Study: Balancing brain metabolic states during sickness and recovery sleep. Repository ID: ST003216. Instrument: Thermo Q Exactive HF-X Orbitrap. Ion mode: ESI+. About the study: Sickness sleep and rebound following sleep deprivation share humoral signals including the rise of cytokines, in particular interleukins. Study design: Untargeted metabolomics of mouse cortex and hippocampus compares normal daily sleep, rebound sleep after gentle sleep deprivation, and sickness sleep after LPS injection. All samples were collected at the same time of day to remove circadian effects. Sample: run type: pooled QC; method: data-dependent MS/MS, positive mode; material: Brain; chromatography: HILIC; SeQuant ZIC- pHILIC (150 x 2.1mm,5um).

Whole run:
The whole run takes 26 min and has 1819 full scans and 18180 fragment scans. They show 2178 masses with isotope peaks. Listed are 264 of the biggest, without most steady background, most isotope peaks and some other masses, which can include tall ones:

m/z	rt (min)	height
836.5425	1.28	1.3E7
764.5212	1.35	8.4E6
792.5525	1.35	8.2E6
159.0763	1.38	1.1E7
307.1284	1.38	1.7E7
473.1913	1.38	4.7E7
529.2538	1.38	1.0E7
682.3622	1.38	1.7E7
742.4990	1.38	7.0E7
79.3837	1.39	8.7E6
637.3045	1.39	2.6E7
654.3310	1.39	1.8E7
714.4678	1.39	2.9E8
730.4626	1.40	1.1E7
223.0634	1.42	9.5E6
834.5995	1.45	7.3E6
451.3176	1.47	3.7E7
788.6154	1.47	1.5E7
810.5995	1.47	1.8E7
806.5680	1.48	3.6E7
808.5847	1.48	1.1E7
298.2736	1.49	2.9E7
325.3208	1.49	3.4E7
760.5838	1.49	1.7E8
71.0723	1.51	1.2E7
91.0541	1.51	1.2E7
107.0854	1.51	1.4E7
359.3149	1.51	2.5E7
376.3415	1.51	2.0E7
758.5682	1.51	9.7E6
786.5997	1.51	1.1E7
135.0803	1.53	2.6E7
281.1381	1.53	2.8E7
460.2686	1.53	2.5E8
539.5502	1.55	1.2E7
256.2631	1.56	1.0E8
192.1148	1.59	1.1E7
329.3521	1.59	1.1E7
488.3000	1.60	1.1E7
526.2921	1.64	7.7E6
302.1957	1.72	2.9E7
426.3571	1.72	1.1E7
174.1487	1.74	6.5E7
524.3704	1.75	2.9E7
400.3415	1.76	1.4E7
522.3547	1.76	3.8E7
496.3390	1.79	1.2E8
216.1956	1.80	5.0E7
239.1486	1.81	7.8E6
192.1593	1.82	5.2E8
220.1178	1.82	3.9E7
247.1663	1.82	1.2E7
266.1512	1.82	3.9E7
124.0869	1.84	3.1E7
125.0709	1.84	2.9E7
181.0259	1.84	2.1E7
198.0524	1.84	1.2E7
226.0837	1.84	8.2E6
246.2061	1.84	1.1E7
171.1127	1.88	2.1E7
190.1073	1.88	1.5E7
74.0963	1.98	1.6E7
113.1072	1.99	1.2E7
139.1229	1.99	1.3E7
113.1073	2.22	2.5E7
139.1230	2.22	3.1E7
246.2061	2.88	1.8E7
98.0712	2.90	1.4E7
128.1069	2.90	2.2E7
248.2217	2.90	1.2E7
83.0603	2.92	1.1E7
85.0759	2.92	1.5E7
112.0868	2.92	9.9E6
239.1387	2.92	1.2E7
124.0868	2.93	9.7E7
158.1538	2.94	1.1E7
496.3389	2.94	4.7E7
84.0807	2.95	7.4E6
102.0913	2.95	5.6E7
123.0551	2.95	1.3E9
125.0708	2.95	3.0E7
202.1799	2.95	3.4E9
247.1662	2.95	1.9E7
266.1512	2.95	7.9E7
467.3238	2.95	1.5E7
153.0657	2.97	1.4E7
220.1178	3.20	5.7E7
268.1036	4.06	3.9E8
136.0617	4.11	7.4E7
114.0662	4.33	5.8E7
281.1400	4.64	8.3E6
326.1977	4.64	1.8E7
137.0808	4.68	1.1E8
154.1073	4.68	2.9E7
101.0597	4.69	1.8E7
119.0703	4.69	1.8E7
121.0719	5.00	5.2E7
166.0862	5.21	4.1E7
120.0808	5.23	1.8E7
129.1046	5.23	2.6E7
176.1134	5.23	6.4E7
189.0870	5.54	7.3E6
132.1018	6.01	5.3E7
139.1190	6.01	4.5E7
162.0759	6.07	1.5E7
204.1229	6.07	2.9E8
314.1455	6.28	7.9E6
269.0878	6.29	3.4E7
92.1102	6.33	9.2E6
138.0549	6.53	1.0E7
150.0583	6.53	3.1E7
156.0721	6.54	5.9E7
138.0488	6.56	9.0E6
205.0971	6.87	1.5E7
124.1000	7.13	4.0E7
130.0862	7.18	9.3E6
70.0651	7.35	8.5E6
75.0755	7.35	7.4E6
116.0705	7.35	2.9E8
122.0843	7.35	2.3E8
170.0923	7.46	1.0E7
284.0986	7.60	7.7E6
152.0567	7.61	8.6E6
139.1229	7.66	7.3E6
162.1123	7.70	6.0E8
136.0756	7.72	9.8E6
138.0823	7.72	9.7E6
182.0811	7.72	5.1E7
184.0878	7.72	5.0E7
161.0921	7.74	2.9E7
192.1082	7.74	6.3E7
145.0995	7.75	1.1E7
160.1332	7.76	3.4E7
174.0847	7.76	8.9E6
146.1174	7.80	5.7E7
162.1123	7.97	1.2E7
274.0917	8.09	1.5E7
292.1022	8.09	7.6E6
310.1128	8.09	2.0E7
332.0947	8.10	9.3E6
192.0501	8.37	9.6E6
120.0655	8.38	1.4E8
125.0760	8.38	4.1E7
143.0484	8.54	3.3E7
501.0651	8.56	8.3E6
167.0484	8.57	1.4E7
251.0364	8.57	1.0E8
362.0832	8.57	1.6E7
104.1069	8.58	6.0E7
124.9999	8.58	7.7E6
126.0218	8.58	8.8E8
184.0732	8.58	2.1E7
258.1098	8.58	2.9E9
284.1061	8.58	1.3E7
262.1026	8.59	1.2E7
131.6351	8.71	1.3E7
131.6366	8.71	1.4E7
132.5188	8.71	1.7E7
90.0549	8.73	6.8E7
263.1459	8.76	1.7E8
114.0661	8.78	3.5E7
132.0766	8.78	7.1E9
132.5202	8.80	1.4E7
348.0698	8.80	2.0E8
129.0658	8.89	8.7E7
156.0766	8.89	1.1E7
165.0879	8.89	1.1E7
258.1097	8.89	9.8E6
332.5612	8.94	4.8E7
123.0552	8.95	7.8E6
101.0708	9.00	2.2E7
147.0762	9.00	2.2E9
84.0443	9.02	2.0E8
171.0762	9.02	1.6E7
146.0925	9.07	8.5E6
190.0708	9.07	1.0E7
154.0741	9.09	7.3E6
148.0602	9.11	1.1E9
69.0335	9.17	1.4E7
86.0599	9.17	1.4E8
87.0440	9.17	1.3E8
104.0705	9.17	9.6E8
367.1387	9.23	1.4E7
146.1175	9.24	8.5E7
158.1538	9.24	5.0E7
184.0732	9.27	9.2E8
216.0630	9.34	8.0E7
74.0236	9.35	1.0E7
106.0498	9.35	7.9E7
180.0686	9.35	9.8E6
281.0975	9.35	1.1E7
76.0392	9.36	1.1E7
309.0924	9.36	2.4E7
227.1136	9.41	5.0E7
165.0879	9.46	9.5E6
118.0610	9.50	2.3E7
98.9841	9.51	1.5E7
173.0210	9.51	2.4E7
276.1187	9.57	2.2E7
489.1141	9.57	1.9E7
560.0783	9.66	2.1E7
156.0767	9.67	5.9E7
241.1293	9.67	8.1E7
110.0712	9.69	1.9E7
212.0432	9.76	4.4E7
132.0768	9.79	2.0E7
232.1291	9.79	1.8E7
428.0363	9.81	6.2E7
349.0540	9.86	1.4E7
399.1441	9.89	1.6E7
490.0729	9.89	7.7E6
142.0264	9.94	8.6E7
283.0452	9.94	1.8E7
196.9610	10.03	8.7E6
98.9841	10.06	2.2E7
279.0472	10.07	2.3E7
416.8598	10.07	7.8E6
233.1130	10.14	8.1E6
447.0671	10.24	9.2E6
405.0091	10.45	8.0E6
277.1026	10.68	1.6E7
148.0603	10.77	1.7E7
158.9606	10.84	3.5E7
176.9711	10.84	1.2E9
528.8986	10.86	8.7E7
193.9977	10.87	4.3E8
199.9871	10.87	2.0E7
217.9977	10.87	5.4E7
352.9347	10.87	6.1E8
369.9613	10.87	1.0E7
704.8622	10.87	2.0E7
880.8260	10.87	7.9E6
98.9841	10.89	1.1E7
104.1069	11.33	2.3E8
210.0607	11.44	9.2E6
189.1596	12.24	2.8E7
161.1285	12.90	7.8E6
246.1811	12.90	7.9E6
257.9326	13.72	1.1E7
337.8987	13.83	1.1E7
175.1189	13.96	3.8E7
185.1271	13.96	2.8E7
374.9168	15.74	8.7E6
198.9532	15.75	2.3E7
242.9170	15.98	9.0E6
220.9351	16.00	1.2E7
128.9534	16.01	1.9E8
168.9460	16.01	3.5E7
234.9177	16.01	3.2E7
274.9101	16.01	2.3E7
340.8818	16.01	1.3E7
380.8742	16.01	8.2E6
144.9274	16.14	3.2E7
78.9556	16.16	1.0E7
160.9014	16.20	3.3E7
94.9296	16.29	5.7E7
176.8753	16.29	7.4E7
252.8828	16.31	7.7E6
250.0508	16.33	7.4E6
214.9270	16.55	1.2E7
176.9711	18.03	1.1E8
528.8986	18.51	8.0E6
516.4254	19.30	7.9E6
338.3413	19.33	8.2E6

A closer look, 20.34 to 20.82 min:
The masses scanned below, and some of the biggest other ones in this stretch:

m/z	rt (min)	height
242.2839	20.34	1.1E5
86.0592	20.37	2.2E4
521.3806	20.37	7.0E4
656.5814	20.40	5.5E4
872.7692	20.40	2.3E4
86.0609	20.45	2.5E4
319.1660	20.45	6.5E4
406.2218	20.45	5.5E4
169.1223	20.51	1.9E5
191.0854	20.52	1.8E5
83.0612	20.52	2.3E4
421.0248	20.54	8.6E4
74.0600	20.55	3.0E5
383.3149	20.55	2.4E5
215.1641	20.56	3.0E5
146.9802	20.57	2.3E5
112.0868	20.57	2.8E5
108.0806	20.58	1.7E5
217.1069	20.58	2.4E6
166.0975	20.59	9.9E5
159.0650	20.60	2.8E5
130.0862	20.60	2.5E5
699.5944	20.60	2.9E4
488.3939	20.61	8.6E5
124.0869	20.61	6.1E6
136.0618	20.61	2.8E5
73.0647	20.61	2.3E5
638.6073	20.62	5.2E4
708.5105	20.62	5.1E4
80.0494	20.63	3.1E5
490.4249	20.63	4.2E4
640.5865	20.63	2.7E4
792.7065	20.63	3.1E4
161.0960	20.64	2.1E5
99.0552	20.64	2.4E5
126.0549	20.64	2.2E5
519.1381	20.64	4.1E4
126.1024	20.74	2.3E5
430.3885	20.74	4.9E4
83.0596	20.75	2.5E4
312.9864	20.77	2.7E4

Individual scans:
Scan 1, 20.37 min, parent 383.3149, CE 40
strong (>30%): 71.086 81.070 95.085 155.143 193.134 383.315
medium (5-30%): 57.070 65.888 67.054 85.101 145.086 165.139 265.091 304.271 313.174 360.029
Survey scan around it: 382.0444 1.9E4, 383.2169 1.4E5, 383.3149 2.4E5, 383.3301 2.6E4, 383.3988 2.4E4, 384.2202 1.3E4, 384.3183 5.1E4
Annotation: Ion formula probably C23H43O4+. May be an in-source fragment.
Assigned peaks: 57.070 C4H9+; 67.054 C5H7+; 71.086 C5H11+; 81.070 C6H9+; 85.101 C6H13+; 95.085 C7H11+; 145.086 C7H13O3+; 155.143 C10H19O+; 383.315 precursor

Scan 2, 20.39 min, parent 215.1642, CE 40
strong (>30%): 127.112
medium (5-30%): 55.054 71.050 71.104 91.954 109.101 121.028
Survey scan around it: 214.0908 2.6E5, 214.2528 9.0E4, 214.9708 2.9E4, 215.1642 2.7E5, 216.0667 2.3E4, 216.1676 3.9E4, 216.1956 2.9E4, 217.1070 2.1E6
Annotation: The ion is C12H23O3+.
Assigned peaks: 55.054 C4H7+; 71.050 C4H7O+; 109.101 C8H13+; 127.112 C8H15O+

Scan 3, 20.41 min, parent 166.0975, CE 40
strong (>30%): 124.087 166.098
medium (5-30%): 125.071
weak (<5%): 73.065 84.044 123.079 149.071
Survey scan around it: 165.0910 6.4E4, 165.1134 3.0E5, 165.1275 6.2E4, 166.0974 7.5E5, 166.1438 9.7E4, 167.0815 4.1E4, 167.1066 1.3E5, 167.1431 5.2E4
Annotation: The ion is C8H12N3O+.
Assigned peaks: 124.087 C6H10N3+; 125.071 C6H9N2O+; 166.098 precursor

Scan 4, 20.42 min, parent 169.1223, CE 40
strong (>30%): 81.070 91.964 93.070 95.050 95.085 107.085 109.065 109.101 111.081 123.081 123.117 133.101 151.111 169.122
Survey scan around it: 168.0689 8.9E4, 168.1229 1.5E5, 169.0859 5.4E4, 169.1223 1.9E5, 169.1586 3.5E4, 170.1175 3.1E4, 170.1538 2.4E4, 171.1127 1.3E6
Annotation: C10H17O2+; most likely C10H16O2 as [M+H]+. No structure assigned. Class: Lactones.
Assigned peaks: 81.070 C6H9+; 93.070 C7H9+; 95.050 C6H7O+; 95.085 C7H11+; 107.085 C8H11+; 109.065 C7H9O+; 109.101 C8H13+; 111.081 C7H11O+; 123.081 C8H11O+; 123.117 C9H15+; 133.101 C10H13+; 151.111 C10H15O+; 169.122 precursor

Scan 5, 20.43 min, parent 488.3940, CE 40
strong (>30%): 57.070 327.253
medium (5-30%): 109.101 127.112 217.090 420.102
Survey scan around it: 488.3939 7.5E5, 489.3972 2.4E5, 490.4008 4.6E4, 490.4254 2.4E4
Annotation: Ion formula probably C27H54NO6+.
Assigned peaks: 57.070 C4H9+; 109.101 C8H13+; 127.112 C8H15O+; 327.253 C19H35O4+

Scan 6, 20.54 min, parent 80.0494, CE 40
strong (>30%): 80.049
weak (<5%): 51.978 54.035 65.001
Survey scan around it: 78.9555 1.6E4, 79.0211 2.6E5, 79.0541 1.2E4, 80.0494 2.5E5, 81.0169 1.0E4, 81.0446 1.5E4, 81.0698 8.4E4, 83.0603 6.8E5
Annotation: The ion is C5H6N+. May be an in-source fragment.

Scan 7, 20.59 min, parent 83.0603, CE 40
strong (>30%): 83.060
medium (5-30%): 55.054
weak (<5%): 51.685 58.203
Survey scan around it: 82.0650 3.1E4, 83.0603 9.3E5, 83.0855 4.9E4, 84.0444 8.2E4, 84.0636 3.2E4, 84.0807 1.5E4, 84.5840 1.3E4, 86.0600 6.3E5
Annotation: The ion is C4H7N2+. A better scan would help confirm this.

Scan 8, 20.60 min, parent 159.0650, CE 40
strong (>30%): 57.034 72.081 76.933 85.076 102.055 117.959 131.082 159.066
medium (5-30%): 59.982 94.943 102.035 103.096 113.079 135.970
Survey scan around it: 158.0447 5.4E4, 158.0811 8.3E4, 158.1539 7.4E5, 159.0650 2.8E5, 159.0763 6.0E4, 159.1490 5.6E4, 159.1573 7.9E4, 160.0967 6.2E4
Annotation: Ion formula probably C7H11O4+. Much of the strong signal is not assigned to this ion. The spectrum may be mixed.

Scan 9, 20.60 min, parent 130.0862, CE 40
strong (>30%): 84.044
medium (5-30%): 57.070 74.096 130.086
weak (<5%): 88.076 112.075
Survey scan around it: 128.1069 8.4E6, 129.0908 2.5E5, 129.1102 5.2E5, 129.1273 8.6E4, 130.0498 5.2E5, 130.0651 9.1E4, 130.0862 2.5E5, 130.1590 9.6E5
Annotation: C6H12NO2+; most likely C6H11NO2 as [M+H]+. No structure assigned. The spectrum may be mixed.
Assigned peaks: 57.070 C4H9+; 74.096 C4H12N+; 84.044 C4H6NO+; 130.086 precursor

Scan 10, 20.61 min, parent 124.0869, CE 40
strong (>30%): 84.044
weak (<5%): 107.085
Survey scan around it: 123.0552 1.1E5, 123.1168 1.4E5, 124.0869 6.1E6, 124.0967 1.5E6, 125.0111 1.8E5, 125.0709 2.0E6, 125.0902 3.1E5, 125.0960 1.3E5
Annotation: Ion formula probably C6H10N3+. Much of the strong signal is not assigned to this ion.

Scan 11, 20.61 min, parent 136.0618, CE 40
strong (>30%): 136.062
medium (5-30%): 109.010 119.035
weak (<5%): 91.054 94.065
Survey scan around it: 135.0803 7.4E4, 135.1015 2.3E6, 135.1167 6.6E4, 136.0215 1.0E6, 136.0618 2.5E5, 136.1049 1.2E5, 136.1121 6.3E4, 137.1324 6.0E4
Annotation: The ion is C5H6N5+. The spectrum may be mixed.

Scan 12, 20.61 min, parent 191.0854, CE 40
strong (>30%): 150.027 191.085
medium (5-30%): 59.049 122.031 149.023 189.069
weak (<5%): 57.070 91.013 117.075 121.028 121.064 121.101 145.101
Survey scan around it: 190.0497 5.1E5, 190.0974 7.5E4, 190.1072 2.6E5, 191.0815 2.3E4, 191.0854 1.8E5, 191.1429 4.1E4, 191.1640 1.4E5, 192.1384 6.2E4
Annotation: Fragments with one fitting formula: 59.049 C3H7O+, 57.070 C4H9+. The spectrum may be mixed.

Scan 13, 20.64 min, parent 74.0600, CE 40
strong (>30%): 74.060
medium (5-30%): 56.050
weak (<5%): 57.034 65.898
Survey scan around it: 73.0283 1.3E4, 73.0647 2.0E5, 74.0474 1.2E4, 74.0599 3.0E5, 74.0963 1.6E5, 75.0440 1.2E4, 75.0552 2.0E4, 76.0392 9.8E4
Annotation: C3H8NO+; most likely C3H7NO as [M+H]+. No structure assigned.
Assigned peaks: 56.050 C3H6N+; 57.034 C3H5O+; 74.060 precursor
Ranked candidates for C3H7NO [M+H]+: Propanamide, CCC(N)=O 18%; N-Methylacetamide, CNC(C)=O 10%; 2-aminoprop-2-en-1-ol, C=C(N)CO 10%; not listed 62%

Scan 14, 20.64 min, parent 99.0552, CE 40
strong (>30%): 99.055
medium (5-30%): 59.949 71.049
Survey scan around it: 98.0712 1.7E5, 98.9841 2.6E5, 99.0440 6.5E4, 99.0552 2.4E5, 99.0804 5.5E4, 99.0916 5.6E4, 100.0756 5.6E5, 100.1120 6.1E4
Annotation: Ion formula probably C4H7N2O+. A better scan would help confirm this. The spectrum may be mixed.

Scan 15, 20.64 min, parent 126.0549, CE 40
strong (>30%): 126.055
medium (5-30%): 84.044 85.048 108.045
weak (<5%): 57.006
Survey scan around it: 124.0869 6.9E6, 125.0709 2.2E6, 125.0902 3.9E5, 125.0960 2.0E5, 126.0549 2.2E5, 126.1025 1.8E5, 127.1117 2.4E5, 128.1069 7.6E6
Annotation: The ion is C6H8NO2+. The spectrum may be mixed.
Assigned peaks: 84.044 C4H6NO+; 108.045 C6H6NO+; 126.055 precursor
Ranked candidates for C6H7NO2 [M+H]+: N-(3-oxobut-1-enylidene)acetamide, CC(=O)C=C=NC(C)=O 10%; 4-hydroxy-1,3-dihydroazepin-2-one, O=C1CC(O)=CC=CN1 4%; 4-methyl-2-methylidene-3H-1,3-oxazin-6-one, C=C1NC(C)=CC(=O)O1 3%; not listed 83%

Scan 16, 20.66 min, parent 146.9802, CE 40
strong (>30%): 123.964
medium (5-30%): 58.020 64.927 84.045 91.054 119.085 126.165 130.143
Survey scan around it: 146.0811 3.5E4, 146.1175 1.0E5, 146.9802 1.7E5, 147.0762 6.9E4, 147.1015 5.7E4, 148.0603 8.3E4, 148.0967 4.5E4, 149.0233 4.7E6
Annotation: Likely inorganic or metal-containing ion. A better scan would help confirm this. The spectrum may be mixed.

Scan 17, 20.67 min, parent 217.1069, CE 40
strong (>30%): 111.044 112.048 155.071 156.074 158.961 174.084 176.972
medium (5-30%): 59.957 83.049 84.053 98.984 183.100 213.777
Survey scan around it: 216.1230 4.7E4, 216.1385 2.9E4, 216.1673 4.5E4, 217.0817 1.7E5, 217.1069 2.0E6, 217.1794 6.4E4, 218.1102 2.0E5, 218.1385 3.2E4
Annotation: The ion is C10H17O5+. Another ion of the same compound would help confirm this. Much of the strong signal is not assigned to this ion.

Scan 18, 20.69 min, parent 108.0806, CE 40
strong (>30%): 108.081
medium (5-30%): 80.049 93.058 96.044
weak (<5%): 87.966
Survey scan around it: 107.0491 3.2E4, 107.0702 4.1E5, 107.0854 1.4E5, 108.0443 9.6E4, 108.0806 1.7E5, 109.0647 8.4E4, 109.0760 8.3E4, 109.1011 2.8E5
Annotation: C7H10N+; most likely C7H9N as [M+H]+. No structure assigned.
Assigned peaks: 80.049 C5H6N+; 93.058 C6H7N+•; 108.081 precursor
Ranked candidates for C7H9N [M+H]+: 3-ethylpyridine, CCc1cccnc1 22%; 2-ethylpyridine, CCc1ccccn1 10%; 4-Methylaniline, Cc1ccc(N)cc1 5%; 4-ethylpyridine, CCc1ccncc1 4%; o-Toluidine, Cc1ccccc1N 3%; not listed 56%

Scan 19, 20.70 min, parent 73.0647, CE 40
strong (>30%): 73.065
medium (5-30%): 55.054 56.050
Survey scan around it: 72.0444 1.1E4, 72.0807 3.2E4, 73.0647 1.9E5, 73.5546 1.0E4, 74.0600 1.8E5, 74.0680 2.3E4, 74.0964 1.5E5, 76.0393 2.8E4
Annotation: C4H9O+; most likely C4H8O as [M+H]+. No structure assigned.

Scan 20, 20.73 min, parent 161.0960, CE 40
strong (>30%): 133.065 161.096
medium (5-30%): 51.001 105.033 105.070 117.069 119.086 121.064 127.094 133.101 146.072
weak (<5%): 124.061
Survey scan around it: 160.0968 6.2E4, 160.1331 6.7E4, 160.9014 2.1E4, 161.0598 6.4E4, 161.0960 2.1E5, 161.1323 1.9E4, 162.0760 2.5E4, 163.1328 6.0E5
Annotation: The ion is C11H13O+. May be an in-source fragment.
Assigned peaks: 105.033 C7H5O+; 105.070 C8H9+; 117.069 C9H9+; 119.086 C9H11+; 121.064 C8H9O+; 133.065 C9H9O+; 133.101 C10H13+; 146.072 C10H10O+•; 161.096 precursor

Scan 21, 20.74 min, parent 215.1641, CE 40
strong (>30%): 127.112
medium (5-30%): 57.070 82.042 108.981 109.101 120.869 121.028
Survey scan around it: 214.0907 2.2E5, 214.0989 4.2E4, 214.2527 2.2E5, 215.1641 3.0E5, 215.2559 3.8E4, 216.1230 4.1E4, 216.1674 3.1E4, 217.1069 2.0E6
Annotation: C12H23O3+; most likely C12H22O3 as [M+H]+. No structure assigned.
Assigned peaks: 57.070 C4H9+; 109.101 C8H13+; 127.112 C8H15O+

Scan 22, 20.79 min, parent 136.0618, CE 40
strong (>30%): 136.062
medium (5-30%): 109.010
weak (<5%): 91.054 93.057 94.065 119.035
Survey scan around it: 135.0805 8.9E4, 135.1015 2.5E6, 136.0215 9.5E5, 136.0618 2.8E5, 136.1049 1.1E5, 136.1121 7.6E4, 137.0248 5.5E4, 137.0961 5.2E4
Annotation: The ion is C5H6N5+. The spectrum may be mixed.

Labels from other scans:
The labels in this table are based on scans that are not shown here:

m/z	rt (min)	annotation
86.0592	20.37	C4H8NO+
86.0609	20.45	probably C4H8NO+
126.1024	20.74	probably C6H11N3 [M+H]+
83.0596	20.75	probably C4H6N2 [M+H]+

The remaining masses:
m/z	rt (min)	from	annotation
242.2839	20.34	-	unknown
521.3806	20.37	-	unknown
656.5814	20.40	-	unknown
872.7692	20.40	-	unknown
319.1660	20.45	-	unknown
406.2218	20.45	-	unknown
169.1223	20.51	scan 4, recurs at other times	probably C10H16O2 [M+H]+ (perhaps background, or a peak's tail)
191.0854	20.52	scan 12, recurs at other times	unknown (perhaps background, or a peak's tail)
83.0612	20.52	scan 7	probably C4H7N2+
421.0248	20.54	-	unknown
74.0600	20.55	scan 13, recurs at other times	probably C3H7NO [M+H]+ (perhaps background, or a peak's tail)
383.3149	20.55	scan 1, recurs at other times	tentatively C23H43O4+ (perhaps background, or a peak's tail)
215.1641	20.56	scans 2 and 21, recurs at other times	probably C12H22O3 [M+H]+ (perhaps background, or a peak's tail)
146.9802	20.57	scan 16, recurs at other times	probably an inorganic or metal-containing ion (perhaps background, or a peak's tail)
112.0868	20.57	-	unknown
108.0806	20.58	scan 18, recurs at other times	probably C7H9N [M+H]+ (perhaps background, or a peak's tail)
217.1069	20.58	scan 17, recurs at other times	probably C10H17O5+ (the spectrum may be mixed) (perhaps background, or a peak's tail)
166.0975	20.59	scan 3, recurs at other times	C8H12N3O+ (perhaps background, or a peak's tail)
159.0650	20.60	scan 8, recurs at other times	tentatively C7H11O4+ (the spectrum may be mixed) (perhaps background, or a peak's tail)
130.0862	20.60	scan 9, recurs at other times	probably C6H11NO2 [M+H]+ (the spectrum may be mixed) (perhaps background, or a peak's tail)
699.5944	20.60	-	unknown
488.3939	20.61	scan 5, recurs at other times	tentatively C27H54NO6+ (perhaps background, or a peak's tail)
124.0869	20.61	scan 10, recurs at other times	tentatively C6H10N3+ (the spectrum may be mixed) (perhaps background, or a peak's tail)
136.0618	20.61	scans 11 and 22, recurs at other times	probably C5H6N5+ (the spectrum may be mixed) (perhaps background, or a peak's tail)
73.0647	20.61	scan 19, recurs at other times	probably C4H8O [M+H]+ (perhaps background, or a peak's tail)
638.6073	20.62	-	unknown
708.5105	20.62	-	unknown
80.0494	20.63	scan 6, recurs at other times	probably C5H6N+ (perhaps background, or a peak's tail)
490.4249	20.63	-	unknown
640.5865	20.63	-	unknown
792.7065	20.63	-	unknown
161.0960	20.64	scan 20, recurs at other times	C11H13O+ (perhaps background, or a peak's tail)
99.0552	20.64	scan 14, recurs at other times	tentatively C4H7N2O+ (the spectrum may be mixed) (perhaps background, or a peak's tail)
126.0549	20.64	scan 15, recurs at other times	C6H8NO2+ (the spectrum may be mixed) (perhaps background, or a peak's tail)
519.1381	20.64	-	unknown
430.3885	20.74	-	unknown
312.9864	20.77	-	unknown